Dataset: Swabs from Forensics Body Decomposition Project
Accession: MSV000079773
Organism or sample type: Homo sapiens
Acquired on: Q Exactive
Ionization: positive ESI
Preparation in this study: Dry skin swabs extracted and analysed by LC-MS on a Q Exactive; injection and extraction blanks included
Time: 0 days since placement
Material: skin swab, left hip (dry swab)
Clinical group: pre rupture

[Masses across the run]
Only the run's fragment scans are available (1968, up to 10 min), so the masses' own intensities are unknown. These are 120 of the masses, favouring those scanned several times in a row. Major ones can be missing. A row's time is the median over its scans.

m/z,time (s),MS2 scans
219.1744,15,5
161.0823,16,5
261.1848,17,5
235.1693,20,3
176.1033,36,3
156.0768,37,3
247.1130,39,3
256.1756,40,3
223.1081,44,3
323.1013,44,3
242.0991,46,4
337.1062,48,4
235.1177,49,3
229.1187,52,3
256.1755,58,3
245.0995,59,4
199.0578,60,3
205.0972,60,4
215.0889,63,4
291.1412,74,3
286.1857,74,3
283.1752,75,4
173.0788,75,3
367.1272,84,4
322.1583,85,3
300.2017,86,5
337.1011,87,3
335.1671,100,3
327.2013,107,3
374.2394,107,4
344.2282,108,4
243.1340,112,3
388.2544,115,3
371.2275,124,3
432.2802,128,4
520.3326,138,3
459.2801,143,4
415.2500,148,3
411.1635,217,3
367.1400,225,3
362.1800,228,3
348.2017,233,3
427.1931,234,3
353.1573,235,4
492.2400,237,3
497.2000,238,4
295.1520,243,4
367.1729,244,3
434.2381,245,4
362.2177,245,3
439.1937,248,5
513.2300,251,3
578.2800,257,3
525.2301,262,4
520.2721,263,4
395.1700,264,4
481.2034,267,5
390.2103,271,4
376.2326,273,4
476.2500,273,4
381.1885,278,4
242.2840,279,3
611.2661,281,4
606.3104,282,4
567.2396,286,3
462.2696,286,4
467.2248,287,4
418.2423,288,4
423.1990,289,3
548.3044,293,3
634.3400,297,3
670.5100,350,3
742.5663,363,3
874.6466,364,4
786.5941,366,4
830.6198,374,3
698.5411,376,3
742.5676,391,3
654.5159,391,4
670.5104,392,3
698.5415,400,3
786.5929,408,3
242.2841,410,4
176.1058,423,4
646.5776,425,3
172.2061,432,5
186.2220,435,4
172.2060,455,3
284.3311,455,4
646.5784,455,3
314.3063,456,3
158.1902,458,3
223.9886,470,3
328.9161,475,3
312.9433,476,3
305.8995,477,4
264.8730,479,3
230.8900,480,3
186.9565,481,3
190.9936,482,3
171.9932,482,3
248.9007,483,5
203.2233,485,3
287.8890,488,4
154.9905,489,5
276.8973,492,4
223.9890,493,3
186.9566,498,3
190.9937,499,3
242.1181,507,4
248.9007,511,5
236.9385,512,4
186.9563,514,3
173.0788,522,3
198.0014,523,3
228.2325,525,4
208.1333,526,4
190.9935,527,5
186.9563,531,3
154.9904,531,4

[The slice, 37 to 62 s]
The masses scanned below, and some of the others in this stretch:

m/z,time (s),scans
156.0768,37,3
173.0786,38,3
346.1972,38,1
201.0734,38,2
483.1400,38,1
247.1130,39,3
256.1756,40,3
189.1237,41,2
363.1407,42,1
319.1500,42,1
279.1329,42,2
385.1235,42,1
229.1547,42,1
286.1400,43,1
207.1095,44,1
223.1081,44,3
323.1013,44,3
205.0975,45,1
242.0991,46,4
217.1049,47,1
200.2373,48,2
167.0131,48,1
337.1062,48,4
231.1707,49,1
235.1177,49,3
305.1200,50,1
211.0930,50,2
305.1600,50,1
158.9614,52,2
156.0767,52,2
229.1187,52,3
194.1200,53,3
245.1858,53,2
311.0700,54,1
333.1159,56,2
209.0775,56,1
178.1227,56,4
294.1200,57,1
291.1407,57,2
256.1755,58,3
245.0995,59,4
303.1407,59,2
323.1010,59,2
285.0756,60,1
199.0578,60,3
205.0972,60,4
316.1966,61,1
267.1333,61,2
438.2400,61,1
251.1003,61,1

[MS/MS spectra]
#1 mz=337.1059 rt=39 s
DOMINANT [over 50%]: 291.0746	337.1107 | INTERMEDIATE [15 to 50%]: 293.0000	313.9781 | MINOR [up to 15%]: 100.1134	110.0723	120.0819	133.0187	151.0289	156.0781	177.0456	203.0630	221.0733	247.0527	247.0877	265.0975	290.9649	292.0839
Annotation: Losses from the precursor: CH3NO to 292.0839. By mass alone: 120.0819 C8H10N+.

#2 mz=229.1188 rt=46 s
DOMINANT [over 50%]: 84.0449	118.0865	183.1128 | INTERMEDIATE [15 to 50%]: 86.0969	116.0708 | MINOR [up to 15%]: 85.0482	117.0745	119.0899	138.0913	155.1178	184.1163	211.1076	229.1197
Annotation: Tentative: Pyroglutamylvaline (C10H16N2O4, [M+H]+), CC(C)C(NC(=O)C1CCC(=O)N1)C(=O)O, or a close isomer.
Peak assignments:
84.0449 = C4H6NO+
86.0969 = C5H12N+
116.0708 = C5H10NO2+
118.0865 = C5H12NO2+
138.0913 = C8H12NO+ loss of C2H5NO3
155.1178 = C8H15N2O+ loss of C2H2O3
183.1128 = C9H15N2O2+ loss of CH2O2
211.1076 = C10H15N2O3+ loss of H2O
229.1197 = precursor

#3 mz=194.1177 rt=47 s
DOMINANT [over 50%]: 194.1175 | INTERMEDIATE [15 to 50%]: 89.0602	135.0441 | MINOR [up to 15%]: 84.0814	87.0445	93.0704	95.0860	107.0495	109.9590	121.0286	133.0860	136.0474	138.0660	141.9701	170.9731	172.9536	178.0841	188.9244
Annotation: Composition C11H16NO2+; not identified further.
Peak assignments:
87.0445 = C4H7O2+
107.0495 = C7H7O+ loss of C4H9NO
121.0286 = C7H5O2+ loss of C4H11N
135.0441 = C8H7O2+ loss of C3H9N
194.1175 = precursor

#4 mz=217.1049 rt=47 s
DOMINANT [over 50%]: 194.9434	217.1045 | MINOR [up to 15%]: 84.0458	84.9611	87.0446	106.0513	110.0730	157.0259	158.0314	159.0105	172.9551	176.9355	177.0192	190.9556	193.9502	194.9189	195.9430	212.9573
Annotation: Reads as inorganic or metal-containing ion.

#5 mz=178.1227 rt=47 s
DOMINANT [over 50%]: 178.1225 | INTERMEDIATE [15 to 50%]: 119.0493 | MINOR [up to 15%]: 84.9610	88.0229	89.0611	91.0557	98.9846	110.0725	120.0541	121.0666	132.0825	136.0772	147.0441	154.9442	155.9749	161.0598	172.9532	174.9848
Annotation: Composition C11H16NO+; not identified further.

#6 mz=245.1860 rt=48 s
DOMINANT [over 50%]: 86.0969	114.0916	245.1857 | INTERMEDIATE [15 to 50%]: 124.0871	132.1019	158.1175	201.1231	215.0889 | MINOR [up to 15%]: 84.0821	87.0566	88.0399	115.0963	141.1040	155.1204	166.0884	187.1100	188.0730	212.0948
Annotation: Ion C12H25N2O3+, likely [M+H]+ of C12H24N2O3; structure open. Class: Carboxylic acids and derivatives.
Candidates for C12H24N2O3 [M+H]+, with the chance of each:
2-(6-aminohexanoylamino)-4-methylpentanoic acid, CC(C)CC(NC(=O)CCCCCN)C(=O)O 0.38
something else 0.62
Peak assignments:
86.0969 = C5H12N+
88.0399 = C3H6NO2+
114.0916 = C6H12NO+
132.1019 = C6H14NO2+
158.1175 = C8H16NO2+ loss of C4H9NO
201.1231 = C9H17N2O3+ loss of C3H8
245.1857 = precursor

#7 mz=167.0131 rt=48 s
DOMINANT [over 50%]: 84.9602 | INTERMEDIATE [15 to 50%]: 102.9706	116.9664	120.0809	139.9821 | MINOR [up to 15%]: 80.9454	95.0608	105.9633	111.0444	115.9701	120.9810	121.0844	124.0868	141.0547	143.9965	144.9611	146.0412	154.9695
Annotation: Reads as inorganic or metal-containing ion.

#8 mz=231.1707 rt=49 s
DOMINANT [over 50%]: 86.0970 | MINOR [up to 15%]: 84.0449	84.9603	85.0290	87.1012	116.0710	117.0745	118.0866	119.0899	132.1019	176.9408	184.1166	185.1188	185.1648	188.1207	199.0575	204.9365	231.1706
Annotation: Ion C11H23N2O3+, likely [M+H]+ of C11H22N2O3; structure open. Class: Carboxylic acids and derivatives.
Peak assignments:
84.0449 = C4H6NO+
85.0290 = C4H5O2+
86.0970 = C5H12N+
116.0710 = C5H10NO2+
118.0866 = C5H12NO2+
132.1019 = C6H14NO2+ loss of C5H9NO
185.1648 = C10H21N2O+ loss of CH2O2
231.1706 = precursor

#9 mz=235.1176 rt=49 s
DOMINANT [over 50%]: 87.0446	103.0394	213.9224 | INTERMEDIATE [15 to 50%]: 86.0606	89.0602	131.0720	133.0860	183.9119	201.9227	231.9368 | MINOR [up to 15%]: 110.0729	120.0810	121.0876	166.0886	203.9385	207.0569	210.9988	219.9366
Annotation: Losses from the precursor: C6H10O4 to 89.0602. By mass alone: 120.0810 C8H10N+, 103.0394 C4H7O3+, 89.0602 C4H9O2+, 87.0446 C4H7O2+, 86.0606 C4H8NO+. Possible markers: 89.0602 (polyethylene glycol unit).

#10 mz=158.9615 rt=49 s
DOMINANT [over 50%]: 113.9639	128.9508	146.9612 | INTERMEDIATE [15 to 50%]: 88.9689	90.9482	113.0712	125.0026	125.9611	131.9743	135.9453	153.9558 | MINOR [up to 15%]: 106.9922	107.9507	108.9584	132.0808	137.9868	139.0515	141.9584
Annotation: Reads as salt cluster ion.

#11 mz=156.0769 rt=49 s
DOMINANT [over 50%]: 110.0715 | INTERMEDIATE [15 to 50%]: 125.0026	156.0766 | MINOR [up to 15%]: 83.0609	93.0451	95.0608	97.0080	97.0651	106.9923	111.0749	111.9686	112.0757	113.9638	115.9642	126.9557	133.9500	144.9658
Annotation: C6H9N3O2, seen as [M+H]+; assigned to histidine, NC(Cc1c[nH]cn1)C(=O)O. Class: Carboxylic acids and derivatives.
Candidates for C6H9N3O2 [M+H]+, with the chance of each:
histidine, NC(Cc1c[nH]cn1)C(=O)O 0.93
something else 0.07
Peak assignments:
95.0608 = C5H7N2+ loss of CH3NO2
110.0715 = C5H8N3+ histidine immonium
156.0766 = precursor

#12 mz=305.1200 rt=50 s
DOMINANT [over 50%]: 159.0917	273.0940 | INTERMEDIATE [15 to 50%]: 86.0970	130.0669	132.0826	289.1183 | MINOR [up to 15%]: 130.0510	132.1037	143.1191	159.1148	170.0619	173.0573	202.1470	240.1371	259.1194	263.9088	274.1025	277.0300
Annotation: Losses from the precursor: CH4O to 273.0940. By mass alone: 86.0970 C5H12N+. Possible markers: 86.0970 (leucine or isoleucine immonium).

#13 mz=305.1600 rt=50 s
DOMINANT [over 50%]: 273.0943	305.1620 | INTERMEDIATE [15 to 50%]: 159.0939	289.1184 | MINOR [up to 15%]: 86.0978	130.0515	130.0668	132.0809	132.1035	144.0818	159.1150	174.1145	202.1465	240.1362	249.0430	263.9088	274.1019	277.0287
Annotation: By mass alone: 144.0818 C10H10N+, 132.0809 C9H10N+.

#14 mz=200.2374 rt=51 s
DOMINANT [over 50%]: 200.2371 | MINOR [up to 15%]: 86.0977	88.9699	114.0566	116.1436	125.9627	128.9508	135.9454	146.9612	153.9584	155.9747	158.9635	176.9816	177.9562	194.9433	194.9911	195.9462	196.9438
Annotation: Reads as inorganic or metal-containing ion.

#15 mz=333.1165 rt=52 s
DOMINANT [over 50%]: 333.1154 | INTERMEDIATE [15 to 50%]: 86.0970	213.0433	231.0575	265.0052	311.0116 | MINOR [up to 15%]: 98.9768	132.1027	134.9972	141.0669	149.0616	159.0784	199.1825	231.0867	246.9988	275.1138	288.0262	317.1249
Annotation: By mass alone: 132.1027 C6H14NO2+, 86.0970 C5H12N+. Possible markers: 86.0970 (leucine or isoleucine immonium).

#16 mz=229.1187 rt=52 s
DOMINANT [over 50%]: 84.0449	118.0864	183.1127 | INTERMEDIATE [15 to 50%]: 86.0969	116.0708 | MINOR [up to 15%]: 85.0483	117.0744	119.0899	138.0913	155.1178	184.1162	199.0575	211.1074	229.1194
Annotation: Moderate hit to Pyroglutamylvaline, CC(C)C(NC(=O)C1CCC(=O)N1)C(=O)O; C10H16N2O4 as [M+H]+. The formula is firmer than the structure. Compound class: Organic acids and derivatives / Carboxylic acids and derivatives.
Peak assignments:
84.0449 = C4H6NO+
86.0969 = C5H12N+
116.0708 = C5H10NO2+
118.0864 = C5H12NO2+
138.0913 = C8H12NO+ loss of C2H5NO3
155.1178 = C8H15N2O+ loss of C2H2O3
183.1127 = C9H15N2O2+ loss of CH2O2
211.1074 = C10H15N2O3+ loss of H2O
229.1194 = precursor

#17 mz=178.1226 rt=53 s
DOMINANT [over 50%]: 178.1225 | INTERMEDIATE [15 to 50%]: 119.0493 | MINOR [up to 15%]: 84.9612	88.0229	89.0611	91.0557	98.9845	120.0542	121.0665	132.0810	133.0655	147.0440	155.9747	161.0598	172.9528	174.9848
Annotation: Composition C11H16NO+; not identified further.

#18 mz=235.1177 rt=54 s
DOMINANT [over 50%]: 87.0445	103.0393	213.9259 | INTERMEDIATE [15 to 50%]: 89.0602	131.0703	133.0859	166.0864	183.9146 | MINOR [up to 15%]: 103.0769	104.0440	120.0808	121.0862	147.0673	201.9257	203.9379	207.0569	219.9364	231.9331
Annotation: Losses from the precursor: C6H10O4 to 89.0602. By mass alone: 121.0862 C5H13O3+, 120.0808 C8H10N+, 103.0393 C4H7O3+, 89.0602 C4H9O2+, 87.0445 C4H7O2+. Possible markers: 89.0602 (polyethylene glycol unit).

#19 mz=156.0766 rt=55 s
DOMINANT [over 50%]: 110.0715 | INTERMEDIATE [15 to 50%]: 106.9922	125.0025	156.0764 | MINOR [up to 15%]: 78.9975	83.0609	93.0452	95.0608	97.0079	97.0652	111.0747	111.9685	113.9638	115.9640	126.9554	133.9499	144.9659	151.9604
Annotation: C6H9N3O2, seen as [M+H]+; assigned to histidine, NC(Cc1c[nH]cn1)C(=O)O. Class: Carboxylic acids and derivatives.
Candidates for C6H9N3O2 [M+H]+, with the chance of each:
histidine, NC(Cc1c[nH]cn1)C(=O)O 0.93
something else 0.07
Peak assignments:
95.0608 = C5H7N2+ loss of CH3NO2
110.0715 = C5H8N3+ histidine immonium
156.0764 = precursor

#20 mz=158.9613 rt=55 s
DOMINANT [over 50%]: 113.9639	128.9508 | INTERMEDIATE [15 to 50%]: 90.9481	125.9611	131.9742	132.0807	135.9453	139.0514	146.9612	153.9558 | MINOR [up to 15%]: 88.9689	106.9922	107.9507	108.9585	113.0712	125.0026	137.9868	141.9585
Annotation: Reads as salt cluster ion.

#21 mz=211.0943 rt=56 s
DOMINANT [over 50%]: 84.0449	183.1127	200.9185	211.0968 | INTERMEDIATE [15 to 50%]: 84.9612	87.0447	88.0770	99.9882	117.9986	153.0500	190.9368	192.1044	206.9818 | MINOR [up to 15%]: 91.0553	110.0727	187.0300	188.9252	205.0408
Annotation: By mass alone: 87.0447 C4H7O2+.

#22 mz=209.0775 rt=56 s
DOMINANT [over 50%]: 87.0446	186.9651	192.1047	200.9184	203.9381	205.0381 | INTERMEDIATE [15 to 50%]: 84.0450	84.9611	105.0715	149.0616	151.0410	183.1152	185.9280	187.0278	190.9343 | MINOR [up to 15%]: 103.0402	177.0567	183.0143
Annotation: By mass alone: 87.0446 C4H7O2+.

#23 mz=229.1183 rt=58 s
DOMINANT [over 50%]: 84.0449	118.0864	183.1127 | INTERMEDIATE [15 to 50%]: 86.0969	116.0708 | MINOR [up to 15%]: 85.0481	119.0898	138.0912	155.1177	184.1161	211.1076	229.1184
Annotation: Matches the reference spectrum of Pyroglutamylvaline. Formula C10H16N2O4, ion [M+H]+, structure CC(C)C(NC(=O)C1CCC(=O)N1)C(=O)O.
Peak assignments:
84.0449 = C4H6NO+ from *C1CCC(=O)N1
86.0969 = C5H12N+
116.0708 = C5H10NO2+
118.0864 = C5H12NO2+
138.0912 = C8H12NO+ loss of C2H5NO3
155.1177 = C8H15N2O+ loss of C2H2O3
183.1127 = C9H15N2O2+ loss of CH2O2
211.1076 = C10H15N2O3+ loss of H2O
229.1184 = precursor

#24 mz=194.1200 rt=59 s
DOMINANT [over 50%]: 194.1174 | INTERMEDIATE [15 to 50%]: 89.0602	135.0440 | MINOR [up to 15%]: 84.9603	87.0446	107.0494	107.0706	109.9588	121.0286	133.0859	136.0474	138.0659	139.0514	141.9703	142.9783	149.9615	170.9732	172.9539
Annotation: Composition C11H16NO2+; not identified further.
Peak assignments:
87.0446 = C4H7O2+
107.0494 = C7H7O+ loss of C4H9NO
135.0440 = C8H7O2+ loss of C3H9N
194.1174 = precursor

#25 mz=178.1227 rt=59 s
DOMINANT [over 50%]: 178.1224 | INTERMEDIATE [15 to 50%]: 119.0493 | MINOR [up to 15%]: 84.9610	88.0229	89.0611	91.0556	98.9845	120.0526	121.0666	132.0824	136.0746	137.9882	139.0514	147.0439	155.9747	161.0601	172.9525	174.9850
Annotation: Composition C11H16NO+; not identified further.
Peak assignments:
119.0493 = C8H7O+ loss of C3H9N
178.1224 = precursor

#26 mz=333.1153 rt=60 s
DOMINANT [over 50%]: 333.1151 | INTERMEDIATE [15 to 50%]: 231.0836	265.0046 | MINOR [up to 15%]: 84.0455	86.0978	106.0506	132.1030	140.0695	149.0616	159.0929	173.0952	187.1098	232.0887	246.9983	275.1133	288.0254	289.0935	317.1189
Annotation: By mass alone: 132.1030 C6H14NO2+, 106.0506 C3H8NO3+, 84.0455 C4H6NO+.

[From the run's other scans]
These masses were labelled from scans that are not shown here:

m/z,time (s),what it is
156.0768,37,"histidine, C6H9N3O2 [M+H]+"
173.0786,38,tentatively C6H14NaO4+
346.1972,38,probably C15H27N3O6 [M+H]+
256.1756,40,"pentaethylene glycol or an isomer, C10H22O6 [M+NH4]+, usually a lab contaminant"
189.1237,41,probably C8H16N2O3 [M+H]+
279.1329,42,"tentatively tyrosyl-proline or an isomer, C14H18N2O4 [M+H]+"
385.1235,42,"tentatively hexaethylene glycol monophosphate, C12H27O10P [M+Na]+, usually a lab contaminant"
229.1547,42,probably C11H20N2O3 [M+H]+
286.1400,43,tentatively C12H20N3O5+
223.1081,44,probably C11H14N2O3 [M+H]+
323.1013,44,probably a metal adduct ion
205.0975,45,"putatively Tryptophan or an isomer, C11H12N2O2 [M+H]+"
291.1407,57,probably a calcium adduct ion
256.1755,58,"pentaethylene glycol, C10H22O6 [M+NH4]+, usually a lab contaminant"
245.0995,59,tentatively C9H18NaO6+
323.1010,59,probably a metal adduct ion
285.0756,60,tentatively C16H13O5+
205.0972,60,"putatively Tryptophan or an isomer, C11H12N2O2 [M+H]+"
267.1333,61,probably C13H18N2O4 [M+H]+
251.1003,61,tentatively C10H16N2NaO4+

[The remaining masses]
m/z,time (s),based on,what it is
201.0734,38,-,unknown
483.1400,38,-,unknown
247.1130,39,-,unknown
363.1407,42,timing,"probably [M+H]+ of the molecule that gives 385.1235 (tentatively hexaethylene glycol monophosphate), usually a lab contaminant"
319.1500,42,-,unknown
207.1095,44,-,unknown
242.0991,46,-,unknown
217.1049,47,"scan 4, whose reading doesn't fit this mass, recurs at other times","unknown (perhaps background, or a peak's tail)"
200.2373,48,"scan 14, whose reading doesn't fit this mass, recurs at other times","unknown (perhaps background, or a peak's tail)"
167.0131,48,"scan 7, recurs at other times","probably an inorganic or metal-containing ion (perhaps background, or a peak's tail)"
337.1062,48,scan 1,unknown
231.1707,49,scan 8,probably C11H22N2O3 [M+H]+
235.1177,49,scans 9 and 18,unknown
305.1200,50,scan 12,unknown
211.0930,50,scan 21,unknown
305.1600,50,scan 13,unknown
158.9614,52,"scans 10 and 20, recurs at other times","probably a salt cluster ion (perhaps background, or a peak's tail)"
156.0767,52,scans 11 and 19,"histidine, C6H9N3O2 [M+H]+"
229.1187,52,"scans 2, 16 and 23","putatively Pyroglutamylvaline, C10H16N2O4 [M+H]+"
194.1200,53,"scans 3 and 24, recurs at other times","C11H16NO2+ (perhaps background, or a peak's tail)"
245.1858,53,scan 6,probably C12H24N2O3 [M+H]+
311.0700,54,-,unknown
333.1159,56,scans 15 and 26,unknown
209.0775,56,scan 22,unknown
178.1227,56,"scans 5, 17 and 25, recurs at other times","probably C11H16NO+ (perhaps background, or a peak's tail)"
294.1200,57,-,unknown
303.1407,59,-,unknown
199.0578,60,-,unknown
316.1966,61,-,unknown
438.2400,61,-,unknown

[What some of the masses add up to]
- At 42 s, 2 masses probably come from one molecule, tentatively hexaethylene glycol monophosphate (C12H27O10P), usually a lab contaminant: 385.1235 [M+Na]+ and 363.1407 [M+H]+.